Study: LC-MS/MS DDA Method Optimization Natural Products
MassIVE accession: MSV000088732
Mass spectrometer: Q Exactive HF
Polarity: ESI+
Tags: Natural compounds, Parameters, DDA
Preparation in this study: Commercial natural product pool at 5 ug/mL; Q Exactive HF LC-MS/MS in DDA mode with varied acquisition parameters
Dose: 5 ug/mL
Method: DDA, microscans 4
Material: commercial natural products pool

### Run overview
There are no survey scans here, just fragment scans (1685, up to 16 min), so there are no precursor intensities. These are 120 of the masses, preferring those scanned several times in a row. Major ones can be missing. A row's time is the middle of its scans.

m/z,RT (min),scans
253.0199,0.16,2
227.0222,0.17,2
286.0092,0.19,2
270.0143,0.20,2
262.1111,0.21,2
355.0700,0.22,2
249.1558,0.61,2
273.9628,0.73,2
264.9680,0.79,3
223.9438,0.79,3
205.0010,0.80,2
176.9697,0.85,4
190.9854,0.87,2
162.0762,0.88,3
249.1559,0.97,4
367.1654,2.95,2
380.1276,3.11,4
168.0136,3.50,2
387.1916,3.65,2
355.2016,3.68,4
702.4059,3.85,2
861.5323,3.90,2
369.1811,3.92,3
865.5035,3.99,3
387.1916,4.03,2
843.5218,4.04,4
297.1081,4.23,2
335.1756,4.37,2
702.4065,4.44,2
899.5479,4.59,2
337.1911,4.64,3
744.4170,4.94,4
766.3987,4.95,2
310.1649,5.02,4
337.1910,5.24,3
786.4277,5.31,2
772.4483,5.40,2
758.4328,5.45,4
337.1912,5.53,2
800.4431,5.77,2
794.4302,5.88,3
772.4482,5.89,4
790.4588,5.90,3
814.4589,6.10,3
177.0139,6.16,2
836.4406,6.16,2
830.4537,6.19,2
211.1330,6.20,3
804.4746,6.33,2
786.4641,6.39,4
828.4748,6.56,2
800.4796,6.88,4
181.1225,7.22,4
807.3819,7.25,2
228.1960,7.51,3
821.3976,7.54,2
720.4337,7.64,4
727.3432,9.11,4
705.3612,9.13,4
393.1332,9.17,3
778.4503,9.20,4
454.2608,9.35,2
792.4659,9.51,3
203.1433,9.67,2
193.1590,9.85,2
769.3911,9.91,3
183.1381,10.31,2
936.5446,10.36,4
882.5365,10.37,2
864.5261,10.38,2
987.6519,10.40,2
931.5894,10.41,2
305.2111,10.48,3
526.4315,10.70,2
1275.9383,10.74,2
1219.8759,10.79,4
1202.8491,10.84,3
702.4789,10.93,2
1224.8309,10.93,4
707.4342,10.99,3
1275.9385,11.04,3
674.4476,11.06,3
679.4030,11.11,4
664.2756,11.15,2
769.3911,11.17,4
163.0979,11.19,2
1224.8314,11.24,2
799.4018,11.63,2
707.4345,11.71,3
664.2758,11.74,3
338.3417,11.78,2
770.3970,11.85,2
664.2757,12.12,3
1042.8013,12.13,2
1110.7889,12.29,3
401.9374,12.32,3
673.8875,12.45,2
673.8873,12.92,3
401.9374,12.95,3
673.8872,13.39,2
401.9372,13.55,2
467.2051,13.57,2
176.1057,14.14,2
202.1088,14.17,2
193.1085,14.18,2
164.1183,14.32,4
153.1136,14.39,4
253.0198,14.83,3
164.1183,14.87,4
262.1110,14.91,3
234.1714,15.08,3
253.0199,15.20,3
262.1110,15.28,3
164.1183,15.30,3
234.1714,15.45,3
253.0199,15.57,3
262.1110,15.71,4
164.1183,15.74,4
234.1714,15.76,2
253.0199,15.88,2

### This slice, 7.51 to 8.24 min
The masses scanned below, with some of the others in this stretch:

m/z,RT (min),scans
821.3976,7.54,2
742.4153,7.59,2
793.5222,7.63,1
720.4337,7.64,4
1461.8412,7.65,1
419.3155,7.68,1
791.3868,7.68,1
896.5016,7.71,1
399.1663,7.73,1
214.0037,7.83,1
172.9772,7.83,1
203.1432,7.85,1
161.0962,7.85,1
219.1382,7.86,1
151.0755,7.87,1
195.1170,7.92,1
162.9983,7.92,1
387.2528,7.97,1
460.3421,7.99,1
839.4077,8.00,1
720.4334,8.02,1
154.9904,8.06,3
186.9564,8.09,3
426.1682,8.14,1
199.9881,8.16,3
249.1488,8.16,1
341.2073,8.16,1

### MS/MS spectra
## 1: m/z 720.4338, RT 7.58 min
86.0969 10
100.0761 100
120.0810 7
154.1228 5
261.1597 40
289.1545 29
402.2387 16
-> Likely Carfilzomib, CC(C)CC(NC(=O)C(CCc1ccccc1)NC(=O)CN1CCOCC1)C(=O)NC(Cc1ccccc1)C(=O)NC(CC(C)C)C(=O)C1(C)CO1 or a close isomer (C40H57N5O7, [M+H]+). Class: Polypeptides.
Peak formulas, by exact mass:
- 86.0969 C5H12N+
- 100.0761 C5H10NO+
- 120.0810 C8H10N+
- 154.1228 C9H16NO+
- 261.1597 C15H21N2O2+
- 289.1545 C16H21N2O3+
- 402.2387 C22H32N3O4+

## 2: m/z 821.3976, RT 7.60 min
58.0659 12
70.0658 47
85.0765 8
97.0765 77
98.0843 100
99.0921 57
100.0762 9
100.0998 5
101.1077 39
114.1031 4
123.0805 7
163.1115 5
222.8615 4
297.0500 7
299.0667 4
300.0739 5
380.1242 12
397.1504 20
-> Tentatively COC1C=COC2(C)Oc3c(C)c(O)c4c(c3C2=O)C(=O)C(C=NN2CCN(C)CC2)=C(NC(=O)C(C)=CC=CC(C)C(O)C(C)C(O)C(C)C(OC(C)=O)C1C)C4=O (C43H56N4O12, [M+H]+).
Ranked candidates for C43H56N4O12 [M+H]+:
- 0.65 COC1C=COC2(C)Oc3c(C)c(O)c4c(c3C2=O)C(=O)C(C=NN2CCN(C)CC2)=C(NC(=O)C(C)=CC=CC(C)C(O)C(C)C(O)C(C)C(OC(C)=O)C1C)C4=O
- 0.35 other
Peak formulas, by exact mass:
- 58.0659 C3H8N+
- 70.0658 C4H8N+
- 85.0765 C4H9N2+
- 97.0765 C5H9N2+
- 99.0921 C5H11N2+
- 100.0762 C5H10NO+
- 101.1077 C5H13N2+
- 114.1031 C5H12N3+
- 123.0805 C8H11O+
- 163.1115 C11H15O+
- 297.0500 C15H9N2O5+
- 299.0667 C15H11N2O5+
- 380.1242 C20H18N3O5+

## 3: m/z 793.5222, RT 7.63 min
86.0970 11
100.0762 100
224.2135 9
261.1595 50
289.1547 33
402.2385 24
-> Ion formula probably C44H69N6O7+.
Peak formulas, by exact mass:
- 86.0970 C5H12N+
- 100.0762 C5H10NO+
- 261.1595 C15H21N2O2+
- 289.1547 C16H21N2O3+
- 402.2385 C22H32N3O4+

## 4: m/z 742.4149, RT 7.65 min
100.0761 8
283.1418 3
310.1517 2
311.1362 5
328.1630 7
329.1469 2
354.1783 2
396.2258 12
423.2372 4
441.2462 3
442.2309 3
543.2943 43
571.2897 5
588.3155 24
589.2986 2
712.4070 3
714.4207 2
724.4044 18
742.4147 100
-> Elutes with scan 1, and together they fit one molecule, C40H57N5O7, as [M+H]+ there and [M+Na]+ here. Likely Carfilzomib, CC(C)CC(NC(=O)C(CCc1ccccc1)NC(=O)CN1CCOCC1)C(=O)NC(Cc1ccccc1)C(=O)NC(CC(C)C)C(=O)C1(C)CO1 or a close isomer (C40H57N5O7, [M+Na]+).
Peak formulas, by exact mass:
- 100.0761 C5H10NO+
- 283.1418 C15H20N2NaO2+
- 310.1517 C13H20N5O4+
- 328.1630 C16H23N3NaO3+
- 543.2943 C30H40N4NaO4+ (loss of C10H17NO3)
- 571.2897 C31H40N4NaO5+ (loss of C9H17NO2)
- 588.3155 C31H43N5NaO5+ (loss of C9H14O2)
- 712.4070 C39H55N5NaO6+ (loss of CH2O)
- 714.4207 C39H57N5NaO6+ (loss of CO)
- 724.4044 C40H55N5NaO6+ (loss of H2O)
- 742.4147 precursor

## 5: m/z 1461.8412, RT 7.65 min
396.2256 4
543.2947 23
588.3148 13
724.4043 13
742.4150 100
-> Comes out with scan 1, and together they fit one molecule, C40H57N5O7, as [M+H]+ there and [2M+Na]+ here. The ion is then C80H114N10NaO14+.

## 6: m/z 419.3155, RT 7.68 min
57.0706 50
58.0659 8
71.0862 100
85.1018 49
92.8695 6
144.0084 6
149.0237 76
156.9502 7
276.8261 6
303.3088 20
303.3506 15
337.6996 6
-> Ion C26H43O4+, likely [M+H]+ of C26H42O4; structure open.
Peak formulas, by exact mass:
- 57.0706 C4H9+
- 71.0862 C5H11+
- 85.1018 C6H13+
- 149.0237 C8H5O3+

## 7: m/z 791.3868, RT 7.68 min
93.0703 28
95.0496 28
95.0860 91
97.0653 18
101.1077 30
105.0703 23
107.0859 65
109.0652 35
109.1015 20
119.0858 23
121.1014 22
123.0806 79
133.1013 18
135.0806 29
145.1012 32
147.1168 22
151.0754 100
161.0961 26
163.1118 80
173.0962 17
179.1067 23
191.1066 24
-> [M+H]+ of C42H54N4O11; a weak lead is COC1C=COC2(C)Oc3c(C)c(O)c4c(O)c(c5c(c4c3C2=O)=NC2(CCNCC2)N=5)NC(=O)C(C)=CC=CC(C)C(O)C(C)C(O)C(C)C(OC(C)=O)C1C or something close to it.
Peak formulas, by exact mass:
- 93.0703 C7H9+
- 95.0496 C6H7O+
- 95.0860 C7H11+
- 97.0653 C6H9O+
- 101.1077 C5H13N2+
- 105.0703 C8H9+
- 107.0859 C8H11+
- 109.0652 C7H9O+
- 109.1015 C8H13+
- 119.0858 C9H11+
- 121.1014 C9H13+
- 123.0806 C8H11O+
- 133.1013 C10H13+
- 135.0806 C9H11O+
- 145.1012 C11H13+
- 147.1168 C11H15+
- 151.0754 C9H11O2+
- 161.0961 C11H13O+
- 163.1118 C11H15O+
- 173.0962 C12H13O+
- 179.1067 C11H15O2+
- 191.1066 C12H15O2+

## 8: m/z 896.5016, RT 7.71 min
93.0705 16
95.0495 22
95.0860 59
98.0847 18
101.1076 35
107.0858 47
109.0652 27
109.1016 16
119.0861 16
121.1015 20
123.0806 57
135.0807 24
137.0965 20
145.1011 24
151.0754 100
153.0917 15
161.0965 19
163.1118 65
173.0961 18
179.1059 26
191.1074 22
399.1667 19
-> Fragments with one fitting formula: 163.1118 C11H15O+, 145.1011 C11H13+, 137.0965 C9H13O+, 135.0807 C9H11O+, 123.0806 C8H11O+, 121.1015 C9H13+, 119.0861 C9H11+, 109.1016 C8H13+, 109.0652 C7H9O+, 107.0858 C8H11+, 101.1076 C5H13N2+, 95.0860 C7H11+, 95.0495 C6H7O+, 93.0705 C7H9+.

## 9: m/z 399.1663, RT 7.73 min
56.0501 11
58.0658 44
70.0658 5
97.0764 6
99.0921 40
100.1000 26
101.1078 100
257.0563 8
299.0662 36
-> Fragments with one fitting formula: 101.1078 C5H13N2+, 99.0921 C5H11N2+, 97.0764 C5H9N2+.

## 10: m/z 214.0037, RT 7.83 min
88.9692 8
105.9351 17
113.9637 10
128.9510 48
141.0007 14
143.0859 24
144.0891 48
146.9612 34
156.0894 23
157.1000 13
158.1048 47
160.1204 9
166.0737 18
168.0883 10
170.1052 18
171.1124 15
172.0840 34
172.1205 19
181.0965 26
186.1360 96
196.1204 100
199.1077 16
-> Reads as inorganic or metal-containing ion. This scan alone may not settle the call.

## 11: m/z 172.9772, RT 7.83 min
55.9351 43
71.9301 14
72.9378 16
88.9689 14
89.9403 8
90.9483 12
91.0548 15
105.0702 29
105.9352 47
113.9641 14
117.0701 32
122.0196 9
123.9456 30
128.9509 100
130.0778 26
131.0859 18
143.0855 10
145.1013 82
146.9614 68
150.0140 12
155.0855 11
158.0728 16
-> Likely iron adduct ion: FeC4H7NO3+.

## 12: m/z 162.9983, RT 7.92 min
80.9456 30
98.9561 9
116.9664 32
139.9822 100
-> Reads as inorganic or metal-containing ion.

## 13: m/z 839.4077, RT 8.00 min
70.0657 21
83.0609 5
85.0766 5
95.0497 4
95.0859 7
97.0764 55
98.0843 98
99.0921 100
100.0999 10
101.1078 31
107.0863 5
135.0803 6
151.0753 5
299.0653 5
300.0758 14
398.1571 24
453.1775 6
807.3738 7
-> [M+H]+ of C43H58N4O13; a weak lead is COC1C=COC2(C)Oc3c(C)c(O)c4c(O)c(c(C=NN5CCN(C)CC5)c(O)c4c3C2=O)NC(=O)C(CO)=CC=CC(C)C(O)C(C)C(O)C(C)C(OC(C)=O)C1C or something close to it.
Peak formulas, by exact mass:
- 70.0657 C4H8N+
- 83.0609 C4H7N2+
- 85.0766 C4H9N2+
- 95.0497 C6H7O+
- 95.0859 C7H11+
- 97.0764 C5H9N2+
- 99.0921 C5H11N2+
- 101.1078 C5H13N2+
- 107.0863 C8H11+
- 135.0803 C9H11O+
- 151.0753 C9H11O2+
- 398.1571 C17H24N3O8+
- 453.1775 C23H25N4O6+

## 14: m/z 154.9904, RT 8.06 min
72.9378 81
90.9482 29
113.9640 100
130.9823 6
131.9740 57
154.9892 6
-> Reads as inorganic or metal-containing ion.

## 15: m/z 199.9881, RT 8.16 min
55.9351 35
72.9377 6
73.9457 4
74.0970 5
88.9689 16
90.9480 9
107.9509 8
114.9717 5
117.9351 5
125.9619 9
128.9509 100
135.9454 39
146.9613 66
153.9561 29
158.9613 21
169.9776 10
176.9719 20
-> Reads as inorganic or metal-containing ion.

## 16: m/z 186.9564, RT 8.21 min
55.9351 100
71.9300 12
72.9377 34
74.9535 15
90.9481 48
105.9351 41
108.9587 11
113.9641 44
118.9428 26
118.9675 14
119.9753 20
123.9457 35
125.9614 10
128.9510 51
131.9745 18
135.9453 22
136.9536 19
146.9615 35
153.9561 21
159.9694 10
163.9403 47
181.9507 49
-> Reads as inorganic or metal-containing ion.

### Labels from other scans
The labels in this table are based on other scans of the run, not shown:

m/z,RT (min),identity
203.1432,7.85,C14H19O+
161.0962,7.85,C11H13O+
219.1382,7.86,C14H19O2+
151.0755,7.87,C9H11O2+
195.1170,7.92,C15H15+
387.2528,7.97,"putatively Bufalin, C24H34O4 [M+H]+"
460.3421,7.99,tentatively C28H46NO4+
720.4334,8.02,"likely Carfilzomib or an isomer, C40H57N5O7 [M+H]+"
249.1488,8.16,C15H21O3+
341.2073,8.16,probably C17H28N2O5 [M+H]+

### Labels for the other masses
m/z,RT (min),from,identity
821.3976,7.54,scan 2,"tentatively COC1C=COC2(C)Oc3c(C)c(O)c4c(c3C2=O)C(=O)C(C=NN2CCN(C)CC2)=C(NC(=O)C(C)=CC=CC(C)C(O)C(C)C(O)C(C)C(OC(C)=O)C1C)C4=O, C43H56N4O12 [M+H]+"
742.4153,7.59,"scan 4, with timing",probably [M+Na]+ of the molecule that gives 720.4337 (likely Carfilzomib or an isomer)
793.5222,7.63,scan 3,tentatively C44H69N6O7+
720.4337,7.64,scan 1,"likely Carfilzomib or an isomer, C40H57N5O7 [M+H]+"
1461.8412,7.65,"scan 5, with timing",probably [2M+Na]+ of the molecule that gives 720.4337 (likely Carfilzomib or an isomer)
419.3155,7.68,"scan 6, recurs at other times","probably C26H42O4 [M+H]+ (perhaps background, or a peak's tail)"
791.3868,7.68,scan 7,"tentatively COC1C=COC2(C)Oc3c(C)c(O)c4c(O)c(c5c(c4c3C2=O)=NC2(CCNCC2)N=5)NC(=O)C(C)=CC=CC(C)C(O)C(C)C(O)C(C)C(OC(C)=O)C1C or an isomer, C42H54N4O11 [M+H]+"
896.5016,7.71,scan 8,no label
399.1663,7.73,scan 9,no label
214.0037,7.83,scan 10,probably an inorganic or metal-containing ion
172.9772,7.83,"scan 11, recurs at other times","probably an iron adduct ion (perhaps background, or a peak's tail)"
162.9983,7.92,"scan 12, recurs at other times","probably an inorganic or metal-containing ion (perhaps background, or a peak's tail)"
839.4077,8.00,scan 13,"tentatively COC1C=COC2(C)Oc3c(C)c(O)c4c(O)c(c(C=NN5CCN(C)CC5)c(O)c4c3C2=O)NC(=O)C(CO)=CC=CC(C)C(O)C(C)C(O)C(C)C(OC(C)=O)C1C or an isomer, C43H58N4O13 [M+H]+"
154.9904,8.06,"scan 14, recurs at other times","probably an inorganic or metal-containing ion (perhaps background, or a peak's tail)"
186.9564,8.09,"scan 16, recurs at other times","probably an inorganic or metal-containing ion (perhaps background, or a peak's tail)"
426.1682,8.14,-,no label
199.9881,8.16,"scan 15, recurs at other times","probably an inorganic or metal-containing ion (perhaps background, or a peak's tail)"

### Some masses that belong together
- At 7.64 min, 3 masses probably come from one molecule, likely Carfilzomib or an isomer (C40H57N5O7): 720.4337 [M+H]+, 742.4153 [M+Na]+ and 1461.8412 [2M+Na]+.